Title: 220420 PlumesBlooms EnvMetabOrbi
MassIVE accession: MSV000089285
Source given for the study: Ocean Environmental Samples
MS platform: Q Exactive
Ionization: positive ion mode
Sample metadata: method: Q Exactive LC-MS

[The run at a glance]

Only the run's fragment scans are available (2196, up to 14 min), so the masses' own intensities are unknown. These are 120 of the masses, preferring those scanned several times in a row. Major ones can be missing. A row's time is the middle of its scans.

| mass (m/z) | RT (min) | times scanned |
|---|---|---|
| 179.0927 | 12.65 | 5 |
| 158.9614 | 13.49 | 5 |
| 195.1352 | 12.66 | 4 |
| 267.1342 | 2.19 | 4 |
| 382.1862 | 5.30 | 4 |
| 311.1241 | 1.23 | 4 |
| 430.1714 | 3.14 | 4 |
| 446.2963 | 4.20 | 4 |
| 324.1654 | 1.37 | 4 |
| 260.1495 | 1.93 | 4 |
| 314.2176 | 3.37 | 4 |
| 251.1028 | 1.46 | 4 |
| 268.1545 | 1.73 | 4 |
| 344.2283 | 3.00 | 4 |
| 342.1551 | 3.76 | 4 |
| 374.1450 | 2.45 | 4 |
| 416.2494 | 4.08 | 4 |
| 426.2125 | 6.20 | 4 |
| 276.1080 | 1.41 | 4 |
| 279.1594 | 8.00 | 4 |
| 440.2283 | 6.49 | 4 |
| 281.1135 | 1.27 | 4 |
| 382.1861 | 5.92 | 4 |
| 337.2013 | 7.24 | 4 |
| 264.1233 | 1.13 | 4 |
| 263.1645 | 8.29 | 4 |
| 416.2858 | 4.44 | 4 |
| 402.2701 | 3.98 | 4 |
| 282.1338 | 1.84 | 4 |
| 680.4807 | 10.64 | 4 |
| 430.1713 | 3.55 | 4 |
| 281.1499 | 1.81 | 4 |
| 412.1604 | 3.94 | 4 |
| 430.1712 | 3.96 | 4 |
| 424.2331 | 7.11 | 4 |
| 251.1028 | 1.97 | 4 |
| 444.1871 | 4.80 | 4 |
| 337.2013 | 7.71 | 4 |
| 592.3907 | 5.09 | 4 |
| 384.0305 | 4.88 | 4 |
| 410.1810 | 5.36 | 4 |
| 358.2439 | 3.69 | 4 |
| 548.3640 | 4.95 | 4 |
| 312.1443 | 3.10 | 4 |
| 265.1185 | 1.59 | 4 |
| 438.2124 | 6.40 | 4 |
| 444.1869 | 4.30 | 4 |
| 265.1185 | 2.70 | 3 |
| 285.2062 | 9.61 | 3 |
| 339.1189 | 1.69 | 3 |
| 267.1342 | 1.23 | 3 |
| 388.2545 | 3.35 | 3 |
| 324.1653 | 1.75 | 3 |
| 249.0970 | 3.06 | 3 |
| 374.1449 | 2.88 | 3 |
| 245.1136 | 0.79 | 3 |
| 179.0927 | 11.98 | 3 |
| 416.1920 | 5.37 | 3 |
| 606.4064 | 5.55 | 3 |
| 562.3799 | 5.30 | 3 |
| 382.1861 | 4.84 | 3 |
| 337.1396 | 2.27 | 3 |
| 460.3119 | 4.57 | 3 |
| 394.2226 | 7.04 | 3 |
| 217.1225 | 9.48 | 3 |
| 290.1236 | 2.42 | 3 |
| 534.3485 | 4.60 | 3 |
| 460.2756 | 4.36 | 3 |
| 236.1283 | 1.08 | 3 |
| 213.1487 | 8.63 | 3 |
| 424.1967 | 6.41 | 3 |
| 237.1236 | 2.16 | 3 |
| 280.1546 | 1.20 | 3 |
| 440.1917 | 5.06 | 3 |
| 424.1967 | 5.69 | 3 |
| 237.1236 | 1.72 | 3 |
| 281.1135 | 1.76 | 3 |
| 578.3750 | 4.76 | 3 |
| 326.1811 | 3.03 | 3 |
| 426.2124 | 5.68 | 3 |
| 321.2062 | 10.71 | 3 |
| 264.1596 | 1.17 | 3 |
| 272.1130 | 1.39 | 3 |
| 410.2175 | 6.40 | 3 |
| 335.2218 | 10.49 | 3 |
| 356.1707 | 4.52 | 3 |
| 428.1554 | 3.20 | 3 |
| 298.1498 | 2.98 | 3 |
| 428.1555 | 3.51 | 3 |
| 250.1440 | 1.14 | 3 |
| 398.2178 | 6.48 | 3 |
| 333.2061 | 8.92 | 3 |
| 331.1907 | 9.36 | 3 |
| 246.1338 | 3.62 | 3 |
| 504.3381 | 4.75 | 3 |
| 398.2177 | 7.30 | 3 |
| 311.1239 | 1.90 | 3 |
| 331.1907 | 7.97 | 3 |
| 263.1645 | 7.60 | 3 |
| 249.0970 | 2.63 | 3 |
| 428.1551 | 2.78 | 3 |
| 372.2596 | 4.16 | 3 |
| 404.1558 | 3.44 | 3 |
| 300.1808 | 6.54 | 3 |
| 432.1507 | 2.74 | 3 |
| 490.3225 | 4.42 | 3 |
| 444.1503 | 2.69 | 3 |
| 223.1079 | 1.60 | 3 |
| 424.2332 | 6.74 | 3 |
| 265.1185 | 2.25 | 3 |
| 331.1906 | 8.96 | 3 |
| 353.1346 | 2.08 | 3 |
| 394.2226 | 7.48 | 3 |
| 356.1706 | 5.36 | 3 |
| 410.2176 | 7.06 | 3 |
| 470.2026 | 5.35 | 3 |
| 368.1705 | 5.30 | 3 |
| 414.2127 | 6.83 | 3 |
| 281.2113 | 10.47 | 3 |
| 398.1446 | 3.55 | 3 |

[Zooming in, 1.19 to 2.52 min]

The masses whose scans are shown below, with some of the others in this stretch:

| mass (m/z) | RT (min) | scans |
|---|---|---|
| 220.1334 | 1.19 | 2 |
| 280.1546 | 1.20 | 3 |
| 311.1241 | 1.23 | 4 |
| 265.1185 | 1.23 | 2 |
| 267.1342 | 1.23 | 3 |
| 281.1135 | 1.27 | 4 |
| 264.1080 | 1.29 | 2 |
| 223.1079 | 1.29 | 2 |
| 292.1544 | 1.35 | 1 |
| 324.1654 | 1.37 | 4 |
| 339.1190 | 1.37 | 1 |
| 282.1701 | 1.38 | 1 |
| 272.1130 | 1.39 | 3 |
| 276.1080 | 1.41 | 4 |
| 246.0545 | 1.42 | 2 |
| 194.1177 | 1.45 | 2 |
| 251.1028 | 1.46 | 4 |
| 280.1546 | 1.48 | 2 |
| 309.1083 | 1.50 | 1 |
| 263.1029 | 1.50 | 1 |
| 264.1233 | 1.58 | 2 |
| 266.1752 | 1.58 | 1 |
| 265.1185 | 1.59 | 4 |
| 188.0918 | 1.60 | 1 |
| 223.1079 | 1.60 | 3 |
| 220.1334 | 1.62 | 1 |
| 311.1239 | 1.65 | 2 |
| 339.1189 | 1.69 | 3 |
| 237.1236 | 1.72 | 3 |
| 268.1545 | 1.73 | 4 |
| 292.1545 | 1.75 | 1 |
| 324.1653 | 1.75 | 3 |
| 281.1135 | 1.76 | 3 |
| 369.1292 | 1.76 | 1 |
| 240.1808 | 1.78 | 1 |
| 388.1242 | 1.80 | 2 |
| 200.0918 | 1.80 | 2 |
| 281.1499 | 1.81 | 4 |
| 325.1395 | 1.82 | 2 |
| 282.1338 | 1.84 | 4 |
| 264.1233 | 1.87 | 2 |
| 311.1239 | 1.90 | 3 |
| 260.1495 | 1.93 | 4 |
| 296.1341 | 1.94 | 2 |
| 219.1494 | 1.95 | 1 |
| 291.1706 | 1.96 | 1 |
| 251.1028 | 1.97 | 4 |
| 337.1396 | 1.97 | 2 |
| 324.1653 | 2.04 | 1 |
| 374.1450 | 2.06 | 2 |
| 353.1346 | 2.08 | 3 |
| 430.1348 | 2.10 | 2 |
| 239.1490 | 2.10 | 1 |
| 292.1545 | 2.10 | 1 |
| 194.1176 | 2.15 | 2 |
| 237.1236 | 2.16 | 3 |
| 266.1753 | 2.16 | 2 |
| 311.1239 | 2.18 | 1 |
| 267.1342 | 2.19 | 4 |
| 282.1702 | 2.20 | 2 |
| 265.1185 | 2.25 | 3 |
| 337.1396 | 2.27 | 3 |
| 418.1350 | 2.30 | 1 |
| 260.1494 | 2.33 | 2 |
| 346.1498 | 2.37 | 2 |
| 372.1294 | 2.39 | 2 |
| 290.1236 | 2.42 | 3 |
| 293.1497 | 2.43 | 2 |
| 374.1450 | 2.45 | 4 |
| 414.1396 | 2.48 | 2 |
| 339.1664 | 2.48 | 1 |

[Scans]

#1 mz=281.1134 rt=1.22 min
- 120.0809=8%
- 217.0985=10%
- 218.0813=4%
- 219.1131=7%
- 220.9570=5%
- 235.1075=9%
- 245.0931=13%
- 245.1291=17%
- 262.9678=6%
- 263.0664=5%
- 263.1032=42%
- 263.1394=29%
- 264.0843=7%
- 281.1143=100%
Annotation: Tentative composition C13H17N2O5+. The call may need more than this one scan. (p = 0.75).
Annotated peaks:
- 281.1143 C13H17N2O5+ precursor
- 263.1032 C13H15N2O4+
- 245.0931 C13H13N2O3+
- 235.1075 C12H15N2O3+
- 219.1131 C12H15N2O2+
- 218.0813 C12H12NO3+
- 120.0809 C8H10N+

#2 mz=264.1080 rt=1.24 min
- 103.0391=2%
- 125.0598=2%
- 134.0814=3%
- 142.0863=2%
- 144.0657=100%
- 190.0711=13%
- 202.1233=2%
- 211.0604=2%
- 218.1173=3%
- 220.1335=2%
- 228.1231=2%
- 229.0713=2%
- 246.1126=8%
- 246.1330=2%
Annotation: C10H18NO7+; most likely C10H17NO7 as [M+H]+. No structure assigned. (p = 0.76).
Annotated peaks:
- 190.0711 C7H12NO5+
- 144.0657 C6H10NO3+
Chance of each structure for C10H17NO7 [M+H]+:
- 10% CC(O)C(NC(CCCC(=O)O)C(=O)O)C(=O)O
- 8% 2-acetamido-5-(2,3-dihydroxypropoxy)-5-oxopentanoic acid, CC(=O)NC(CCC(=O)OCC(O)CO)C(=O)O
- 82% something else

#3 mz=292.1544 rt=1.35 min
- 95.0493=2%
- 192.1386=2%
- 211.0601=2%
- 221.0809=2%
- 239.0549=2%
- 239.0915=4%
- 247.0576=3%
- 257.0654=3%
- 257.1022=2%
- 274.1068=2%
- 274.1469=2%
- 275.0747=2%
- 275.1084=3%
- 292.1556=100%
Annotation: Tentative composition C16H22NO4+. (p = 0.78).
Annotated peaks:
- 292.1556 C16H22NO4+ precursor
- 221.0809 C12H13O4+
- 192.1386 C12H18NO+
- 95.0493 C6H7O+

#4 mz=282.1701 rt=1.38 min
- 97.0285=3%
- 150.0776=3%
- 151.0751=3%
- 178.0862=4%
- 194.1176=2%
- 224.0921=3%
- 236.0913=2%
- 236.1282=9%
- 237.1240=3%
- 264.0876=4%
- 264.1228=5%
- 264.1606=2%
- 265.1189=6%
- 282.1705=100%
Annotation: C15H24NO4+; most likely C15H23NO4 as [M+H]+. No structure assigned. (p = 0.75).
Annotated peaks:
- 282.1705 C15H24NO4+ precursor
- 264.1606 C15H22NO3+
- 236.1282 C13H18NO3+
- 224.0921 C11H14NO4+
- 194.1176 C11H16NO2+
- 178.0862 C10H12NO2+
- 151.0751 C9H11O2+
- 97.0285 C5H5O2+

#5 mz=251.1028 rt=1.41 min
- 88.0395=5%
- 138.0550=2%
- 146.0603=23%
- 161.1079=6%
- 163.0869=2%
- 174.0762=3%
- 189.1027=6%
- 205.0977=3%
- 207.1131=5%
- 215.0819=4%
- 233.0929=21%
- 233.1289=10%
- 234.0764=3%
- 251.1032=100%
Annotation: Ion formula C12H15N2O4+; adduct and structure open. A better scan would help confirm this. (p = 0.97).
Annotated peaks:
- 251.1032 C12H15N2O4+ precursor
- 234.0764 C12H12NO4+
- 233.0929 C12H13N2O3+
- 215.0819 C12H11N2O2+
- 207.1131 C11H15N2O2+
- 205.0977 C11H13N2O2+
- 189.1027 C11H13N2O+
- 174.0762 C7H12NO4+
- 163.0869 C9H11N2O+
- 161.1079 C10H13N2+
- 146.0603 C9H8NO+
- 138.0550 C7H8NO2+
- 88.0395 C3H6NO2+

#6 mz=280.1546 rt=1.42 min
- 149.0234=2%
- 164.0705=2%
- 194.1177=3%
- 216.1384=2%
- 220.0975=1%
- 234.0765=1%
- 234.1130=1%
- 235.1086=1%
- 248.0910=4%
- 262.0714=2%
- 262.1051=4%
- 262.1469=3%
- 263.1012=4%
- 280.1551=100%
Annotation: Tentative composition C15H22NO4+. (p = 0.90).
Annotated peaks:
- 280.1551 C15H22NO4+ precursor
- 234.1130 C13H16NO3+
- 220.0975 C12H14NO3+
- 216.1384 C14H18NO+
- 194.1177 C11H16NO2+
- 164.0705 C9H10NO2+
- 149.0234 C8H5O3+

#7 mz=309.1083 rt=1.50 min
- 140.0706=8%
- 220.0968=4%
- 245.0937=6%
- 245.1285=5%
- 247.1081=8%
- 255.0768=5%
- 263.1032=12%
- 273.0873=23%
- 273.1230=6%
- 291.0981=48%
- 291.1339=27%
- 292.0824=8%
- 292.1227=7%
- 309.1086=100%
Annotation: C14H17N2O6+; most likely C14H16N2O6 as [M+H]+. No structure assigned. (p = 0.84).
Annotated peaks:
- 309.1086 C14H17N2O6+ precursor
- 292.0824 C14H14NO6+
- 291.0981 C14H15N2O5+
- 273.0873 C14H13N2O4+
- 263.1032 C13H15N2O4+
- 255.0768 C14H11N2O3+
- 247.1081 C13H15N2O3+
- 220.0968 C12H14NO3+
- 140.0706 C7H10NO2+
Chance of each structure for C14H16N2O6 [M+H]+:
- 10% Indicaxanthin, O=C([O-])C1=CC(=CC=[N+]2CCCC2C(=O)O)CC(C(=O)O)N1
- 90% something else

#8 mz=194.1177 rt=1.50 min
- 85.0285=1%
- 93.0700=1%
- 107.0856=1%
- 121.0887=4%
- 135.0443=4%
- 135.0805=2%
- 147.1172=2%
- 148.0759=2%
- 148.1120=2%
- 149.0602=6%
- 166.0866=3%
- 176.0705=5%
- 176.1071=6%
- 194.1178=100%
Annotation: C11H16NO2+; most likely C11H15NO2 as [M+H]+. No structure assigned. (p = 0.86).
Annotated peaks:
- 194.1178 C11H16NO2+ precursor
- 176.1071 C11H14NO+
- 166.0866 C9H12NO2+
- 149.0602 C9H9O2+
- 148.1120 C10H14N+
- 148.0759 C9H10NO+
- 135.0805 C9H11O+
- 135.0443 C8H7O2+
- 121.0887 C8H11N+•
- 107.0856 C8H11+
- 93.0700 C7H9+
- 85.0285 C4H5O2+

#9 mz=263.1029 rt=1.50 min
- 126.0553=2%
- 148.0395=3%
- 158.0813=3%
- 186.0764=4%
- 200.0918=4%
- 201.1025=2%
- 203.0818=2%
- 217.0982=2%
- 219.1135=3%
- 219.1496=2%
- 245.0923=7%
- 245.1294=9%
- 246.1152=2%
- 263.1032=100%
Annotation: Tentative composition C13H15N2O4+. May be an in-source fragment. (p = 0.72).
Annotated peaks:
- 263.1032 C13H15N2O4+ precursor
- 245.0923 C13H13N2O3+
- 219.1135 C12H15N2O2+
- 217.0982 C12H13N2O2+
- 203.0818 C11H11N2O2+
- 201.1025 C12H13N2O+
- 186.0764 C8H12NO4+
- 158.0813 C7H12NO3+
- 148.0395 C8H6NO2+
- 126.0553 C6H8NO2+

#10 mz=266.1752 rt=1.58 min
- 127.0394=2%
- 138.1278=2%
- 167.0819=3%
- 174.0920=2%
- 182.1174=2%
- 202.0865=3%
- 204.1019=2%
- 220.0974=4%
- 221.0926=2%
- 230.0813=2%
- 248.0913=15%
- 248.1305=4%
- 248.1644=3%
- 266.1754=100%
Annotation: Tentative composition C15H24NO3+. A better scan would help confirm this.

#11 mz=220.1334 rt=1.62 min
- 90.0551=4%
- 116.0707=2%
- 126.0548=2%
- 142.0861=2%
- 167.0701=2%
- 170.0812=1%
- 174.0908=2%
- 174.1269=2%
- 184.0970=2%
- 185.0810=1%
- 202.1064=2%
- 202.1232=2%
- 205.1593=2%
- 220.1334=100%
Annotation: C13H18NO2+; most likely C13H17NO2 as [M+H]+. No structure assigned. (p = 0.76).
Annotated peaks:
- 220.1334 C13H18NO2+ precursor
- 202.1232 C13H16NO+
- 174.0908 C11H12NO+
- 142.0861 C7H12NO2+
- 126.0548 C6H8NO2+
- 116.0707 C5H10NO2+
- 90.0551 C3H8NO2+

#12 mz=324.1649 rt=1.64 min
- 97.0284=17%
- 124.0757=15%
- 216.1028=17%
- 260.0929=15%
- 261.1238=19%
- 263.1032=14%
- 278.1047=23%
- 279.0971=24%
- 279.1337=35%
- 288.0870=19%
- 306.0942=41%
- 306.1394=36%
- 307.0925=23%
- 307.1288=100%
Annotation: Fragments with one fitting formula: 124.0757 C7H10NO+, 97.0284 C5H5O2+.

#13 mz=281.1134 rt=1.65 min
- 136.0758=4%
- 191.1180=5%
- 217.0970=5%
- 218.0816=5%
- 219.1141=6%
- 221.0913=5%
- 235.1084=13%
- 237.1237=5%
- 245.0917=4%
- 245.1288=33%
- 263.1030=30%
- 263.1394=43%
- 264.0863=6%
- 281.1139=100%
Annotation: Tentative composition C13H17N2O5+. This ion alone may not settle the call.

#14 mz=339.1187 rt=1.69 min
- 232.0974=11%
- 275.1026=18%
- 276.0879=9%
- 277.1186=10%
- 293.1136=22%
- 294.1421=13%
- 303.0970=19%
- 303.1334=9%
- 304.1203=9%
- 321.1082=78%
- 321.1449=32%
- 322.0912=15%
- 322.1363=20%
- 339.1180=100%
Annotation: C15H19N2O7+; most likely C15H18N2O7 as [M+H]+. No structure assigned. (p = 0.86).
Annotated peaks:
- 339.1180 C15H19N2O7+ precursor
- 321.1082 C15H17N2O6+
- 303.0970 C15H15N2O5+
- 293.1136 C14H17N2O5+
- 277.1186 C14H17N2O4+
- 276.0879 C14H14NO5+
- 275.1026 C14H15N2O4+
- 232.0974 C13H14NO3+

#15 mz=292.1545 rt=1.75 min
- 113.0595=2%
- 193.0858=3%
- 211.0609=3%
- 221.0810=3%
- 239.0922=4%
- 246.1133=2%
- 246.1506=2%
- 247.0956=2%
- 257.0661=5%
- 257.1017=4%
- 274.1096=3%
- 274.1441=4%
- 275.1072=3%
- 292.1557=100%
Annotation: Ion formula C16H22NO4+; adduct and structure open. (p = 0.97).
Annotated peaks:
- 292.1557 C16H22NO4+ precursor
- 274.1441 C16H20NO3+
- 246.1133 C14H16NO3+
- 221.0810 C12H13O4+
- 193.0858 C11H13O3+
- 113.0595 C6H9O2+

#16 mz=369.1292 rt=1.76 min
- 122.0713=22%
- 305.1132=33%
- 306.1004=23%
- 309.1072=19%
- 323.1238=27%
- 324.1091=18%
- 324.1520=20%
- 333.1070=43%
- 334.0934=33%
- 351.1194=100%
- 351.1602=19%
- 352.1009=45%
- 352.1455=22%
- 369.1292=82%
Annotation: Losses from the precursor: H2O to 351.1194, H2O + NH3 to 334.0934, CH2O2 to 323.1238, CH2O2 + H2O to 305.1132. Fragments with one fitting formula: 122.0713 C6H8N3+.

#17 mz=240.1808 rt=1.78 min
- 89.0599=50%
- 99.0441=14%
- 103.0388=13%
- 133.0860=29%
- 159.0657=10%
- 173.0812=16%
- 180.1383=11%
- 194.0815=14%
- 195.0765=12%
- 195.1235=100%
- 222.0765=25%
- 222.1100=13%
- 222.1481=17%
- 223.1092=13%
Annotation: C10H26NO5+; most likely C10H22O5 as [M+NH4]+. No structure assigned. A better scan would help confirm this. (p = 0.88).
Annotated peaks:
- 195.1235 C8H19O5+
- 103.0388 C4H7O3+
- 99.0441 C5H7O2+
- 89.0599 C4H9O2+
Chance of each structure for C10H22O5 [M+NH4]+:
- 39% 3,6,9,12-Tetraoxatetradecan-1-ol, CCOCCOCCOCCOCCO
- 61% something else

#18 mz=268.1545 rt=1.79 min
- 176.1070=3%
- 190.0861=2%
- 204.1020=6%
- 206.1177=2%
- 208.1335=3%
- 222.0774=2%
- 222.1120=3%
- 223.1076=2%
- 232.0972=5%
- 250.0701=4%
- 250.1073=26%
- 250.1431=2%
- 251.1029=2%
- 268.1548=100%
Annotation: Ion formula C14H22NO4+; adduct and structure open.

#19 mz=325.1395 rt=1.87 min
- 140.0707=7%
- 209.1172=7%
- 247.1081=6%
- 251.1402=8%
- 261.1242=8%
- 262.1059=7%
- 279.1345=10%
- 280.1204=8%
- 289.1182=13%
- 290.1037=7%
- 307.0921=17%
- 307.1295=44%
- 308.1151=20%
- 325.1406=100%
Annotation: C15H21N2O6+; most likely C15H20N2O6 as [M+H]+. No structure assigned. (p = 0.83).
Annotated peaks:
- 325.1406 C15H21N2O6+ precursor
- 307.1295 C15H19N2O5+
- 289.1182 C15H17N2O4+
- 279.1345 C14H19N2O4+
- 261.1242 C14H17N2O3+
- 251.1402 C13H19N2O3+
- 247.1081 C13H15N2O3+
- 209.1172 C12H17O3+
- 140.0707 C7H10NO2+

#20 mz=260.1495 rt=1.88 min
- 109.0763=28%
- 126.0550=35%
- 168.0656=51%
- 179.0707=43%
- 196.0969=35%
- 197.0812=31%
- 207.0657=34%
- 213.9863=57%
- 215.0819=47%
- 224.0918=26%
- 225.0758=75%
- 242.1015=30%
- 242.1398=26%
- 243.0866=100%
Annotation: Tentative composition C12H22NO5+. A better scan would help confirm this. (p = 0.74).
Annotated peaks:
- 242.1398 C12H20NO4+
- 197.0812 C10H13O4+
- 196.0969 C10H14NO3+
- 179.0707 C10H11O3+

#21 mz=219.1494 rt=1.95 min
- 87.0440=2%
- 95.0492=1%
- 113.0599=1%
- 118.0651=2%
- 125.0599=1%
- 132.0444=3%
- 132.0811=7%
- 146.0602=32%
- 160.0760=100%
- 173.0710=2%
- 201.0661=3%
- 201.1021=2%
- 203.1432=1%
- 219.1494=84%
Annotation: C13H19N2O+; most likely C13H18N2O as [M+H]+. No structure assigned. (p = 0.73). Likely class: Indoles and derivatives.
Annotated peaks:
- 219.1494 C13H19N2O+ precursor
- 160.0760 C10H10NO+
- 146.0602 C9H8NO+
- 132.0811 C9H10N+

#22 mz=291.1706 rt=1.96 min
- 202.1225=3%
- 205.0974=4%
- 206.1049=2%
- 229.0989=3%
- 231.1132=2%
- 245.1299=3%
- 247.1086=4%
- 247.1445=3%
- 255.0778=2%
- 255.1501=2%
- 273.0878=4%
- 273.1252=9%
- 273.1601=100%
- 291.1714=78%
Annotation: [M+H]+ of C16H22N2O3; a weak lead is Procaterol, CCC(NC(C)C)C(O)c1ccc(O)c2nc(O)ccc12 or something close to it. (p = 0.61).
Annotated peaks:
- 291.1714 C16H23N2O3+ precursor
- 273.1601 C16H21N2O2+
- 247.1086 C13H15N2O3+
Chance of each structure for C16H22N2O3 [M+H]+:
- 38% Procaterol, CCC(NC(C)C)C(O)c1ccc(O)c2nc(O)ccc12
- 3% CC1CC23NC4CCN2C(=O)CCC32C(CC(=O)C42)C1O (in silico)
- 59% something else

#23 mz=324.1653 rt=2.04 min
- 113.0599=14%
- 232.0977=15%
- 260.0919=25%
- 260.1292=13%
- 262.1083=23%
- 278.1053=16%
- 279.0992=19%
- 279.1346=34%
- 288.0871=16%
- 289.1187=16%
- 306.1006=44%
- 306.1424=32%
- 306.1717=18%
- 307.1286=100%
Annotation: Fragments with one fitting formula: 113.0599 C6H9O2+.

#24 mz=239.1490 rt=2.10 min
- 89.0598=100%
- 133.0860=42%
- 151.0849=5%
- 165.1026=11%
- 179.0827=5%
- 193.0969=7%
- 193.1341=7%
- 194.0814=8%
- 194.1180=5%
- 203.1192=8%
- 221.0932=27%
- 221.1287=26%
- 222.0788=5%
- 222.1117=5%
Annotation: Fragments with one fitting formula: 165.1026 C9H13N2O+, 133.0860 C6H13O3+, 89.0598 C4H9O2+. Possible markers: 133.0860 (polyethylene glycol unit), 89.0598 (polyethylene glycol unit). Candidate ion formulas, none certain: C10H23O6+, score 0.21.

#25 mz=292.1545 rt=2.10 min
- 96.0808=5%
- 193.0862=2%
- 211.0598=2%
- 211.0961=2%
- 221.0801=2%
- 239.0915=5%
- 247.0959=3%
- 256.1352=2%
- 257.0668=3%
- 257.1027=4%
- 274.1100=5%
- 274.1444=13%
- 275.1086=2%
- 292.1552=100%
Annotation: C16H22NO4+; most likely C16H21NO4 as [M+H]+. No structure assigned. (p = 0.82).
Annotated peaks:
- 292.1552 C16H22NO4+ precursor
- 274.1444 C16H20NO3+
- 247.0959 C14H15O4+
- 221.0801 C12H13O4+
- 211.0961 C11H15O4+
- 193.0862 C11H13O3+
- 96.0808 C6H10N+

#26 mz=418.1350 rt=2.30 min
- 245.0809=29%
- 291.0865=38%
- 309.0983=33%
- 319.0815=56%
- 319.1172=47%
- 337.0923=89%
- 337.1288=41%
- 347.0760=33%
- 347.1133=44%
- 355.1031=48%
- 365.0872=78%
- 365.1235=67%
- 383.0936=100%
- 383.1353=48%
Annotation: Tentative composition C17H24NO11+. (p = 0.85).
Annotated peaks:
- 365.0872 C17H17O9+
- 355.1031 C16H19O9+
- 347.0760 C17H15O8+
- 337.0923 C16H17O8+
- 319.0815 C16H15O7+
- 291.0865 C15H15O6+
- 245.0809 C14H13O4+

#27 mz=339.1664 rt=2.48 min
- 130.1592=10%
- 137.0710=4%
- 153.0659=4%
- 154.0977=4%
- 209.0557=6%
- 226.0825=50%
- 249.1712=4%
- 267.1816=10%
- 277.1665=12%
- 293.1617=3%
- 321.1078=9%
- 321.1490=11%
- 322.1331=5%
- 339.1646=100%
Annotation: Candidate ion formulas, none certain: C15H23N4O5+, score 0.67. Top candidate: [M+H]+ of C15H22N4O5. If C15H23N4O5+: fragment formulas: 293.1617 C14H21N4O3+, 277.1665 C14H21N4O2+, 267.1816 C13H23N4O2+, 249.1712 C13H21N4O+, 226.0825 C9H12N3O4+, 209.0557 C9H9N2O4+, 154.0977 C7H12N3O+, 153.0659 C7H9N2O2+, 137.0710 C7H9N2O+.

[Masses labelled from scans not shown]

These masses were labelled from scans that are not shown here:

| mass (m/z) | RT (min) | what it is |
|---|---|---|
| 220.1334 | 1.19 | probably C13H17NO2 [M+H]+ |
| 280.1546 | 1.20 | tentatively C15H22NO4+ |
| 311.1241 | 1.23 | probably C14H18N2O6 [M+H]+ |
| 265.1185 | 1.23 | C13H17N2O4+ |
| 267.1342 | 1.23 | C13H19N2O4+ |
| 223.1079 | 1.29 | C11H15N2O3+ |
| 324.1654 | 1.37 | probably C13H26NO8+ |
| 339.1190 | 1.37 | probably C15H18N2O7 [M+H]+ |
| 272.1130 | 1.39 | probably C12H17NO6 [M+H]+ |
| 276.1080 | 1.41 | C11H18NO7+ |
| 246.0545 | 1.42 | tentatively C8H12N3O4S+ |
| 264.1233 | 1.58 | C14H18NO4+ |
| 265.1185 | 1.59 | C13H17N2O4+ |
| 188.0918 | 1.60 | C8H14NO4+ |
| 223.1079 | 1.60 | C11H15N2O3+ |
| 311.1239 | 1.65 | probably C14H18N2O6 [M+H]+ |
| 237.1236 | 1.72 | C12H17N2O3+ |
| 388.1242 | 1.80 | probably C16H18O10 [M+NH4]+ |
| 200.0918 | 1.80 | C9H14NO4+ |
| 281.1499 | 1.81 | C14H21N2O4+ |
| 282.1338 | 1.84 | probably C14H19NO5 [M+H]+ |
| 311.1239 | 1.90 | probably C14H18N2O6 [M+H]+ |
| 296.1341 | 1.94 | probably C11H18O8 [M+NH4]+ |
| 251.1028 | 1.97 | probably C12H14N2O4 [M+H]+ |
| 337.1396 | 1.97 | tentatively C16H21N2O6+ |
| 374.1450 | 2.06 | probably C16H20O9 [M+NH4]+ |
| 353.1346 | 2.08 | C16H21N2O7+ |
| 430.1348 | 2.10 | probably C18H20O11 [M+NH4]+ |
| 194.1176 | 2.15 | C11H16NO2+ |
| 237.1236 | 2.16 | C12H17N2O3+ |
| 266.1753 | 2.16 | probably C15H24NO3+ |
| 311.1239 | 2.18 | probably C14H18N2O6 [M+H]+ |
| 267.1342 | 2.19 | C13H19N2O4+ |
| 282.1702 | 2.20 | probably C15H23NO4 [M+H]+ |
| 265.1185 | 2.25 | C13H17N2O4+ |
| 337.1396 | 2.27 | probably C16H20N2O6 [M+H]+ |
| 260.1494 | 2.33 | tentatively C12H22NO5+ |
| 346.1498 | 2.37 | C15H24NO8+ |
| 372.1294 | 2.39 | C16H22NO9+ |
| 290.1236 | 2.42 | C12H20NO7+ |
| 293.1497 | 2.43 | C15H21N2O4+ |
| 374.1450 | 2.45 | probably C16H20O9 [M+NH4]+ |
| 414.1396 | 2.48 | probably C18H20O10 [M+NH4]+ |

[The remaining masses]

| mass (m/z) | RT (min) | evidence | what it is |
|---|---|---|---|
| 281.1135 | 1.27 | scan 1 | tentatively C13H17N2O5+ |
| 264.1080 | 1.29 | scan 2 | probably C10H17NO7 [M+H]+ |
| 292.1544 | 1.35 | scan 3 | tentatively C16H22NO4+ |
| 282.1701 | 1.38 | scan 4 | probably C15H23NO4 [M+H]+ |
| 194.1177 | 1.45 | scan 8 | probably C11H15NO2 [M+H]+ |
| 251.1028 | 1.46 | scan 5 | probably C12H15N2O4+ |
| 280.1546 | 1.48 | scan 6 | tentatively C15H22NO4+ |
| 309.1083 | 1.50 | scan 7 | probably C14H16N2O6 [M+H]+ |
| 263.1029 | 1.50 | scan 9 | tentatively C13H15N2O4+ |
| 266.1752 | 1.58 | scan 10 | tentatively C15H24NO3+ |
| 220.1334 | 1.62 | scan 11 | probably C13H17NO2 [M+H]+ |
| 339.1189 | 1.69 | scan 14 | probably C15H18N2O7 [M+H]+ |
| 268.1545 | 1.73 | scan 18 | probably C14H22NO4+ |
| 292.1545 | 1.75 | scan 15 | C16H22NO4+ |
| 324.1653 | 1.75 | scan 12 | unassigned |
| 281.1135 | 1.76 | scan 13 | tentatively C13H17N2O5+ |
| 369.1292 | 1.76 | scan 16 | unassigned |
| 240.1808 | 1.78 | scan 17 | probably C10H22O5 [M+NH4]+ |
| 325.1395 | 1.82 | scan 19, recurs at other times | probably C15H20N2O6 [M+H]+ (perhaps background, or a peak's tail) |
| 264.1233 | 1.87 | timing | probably [M+H-H2O]+ of the molecule that gives 282.1338 (C14H19NO5) |
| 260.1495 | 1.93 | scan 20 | tentatively C12H22NO5+ |
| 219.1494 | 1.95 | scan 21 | probably C13H18N2O [M+H]+ |
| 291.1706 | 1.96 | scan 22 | tentatively Procaterol or an isomer, C16H22N2O3 [M+H]+ |
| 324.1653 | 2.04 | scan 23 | unassigned |
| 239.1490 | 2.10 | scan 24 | unassigned |
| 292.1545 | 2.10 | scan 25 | probably C16H21NO4 [M+H]+ |
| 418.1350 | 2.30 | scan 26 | tentatively C17H24NO11+ |
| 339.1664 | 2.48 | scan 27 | unassigned |

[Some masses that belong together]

- At 1.84 min, 2 masses probably come from one molecule, C14H19NO5: 282.1338 [M+H]+ and 264.1233 [M+H-H2O]+.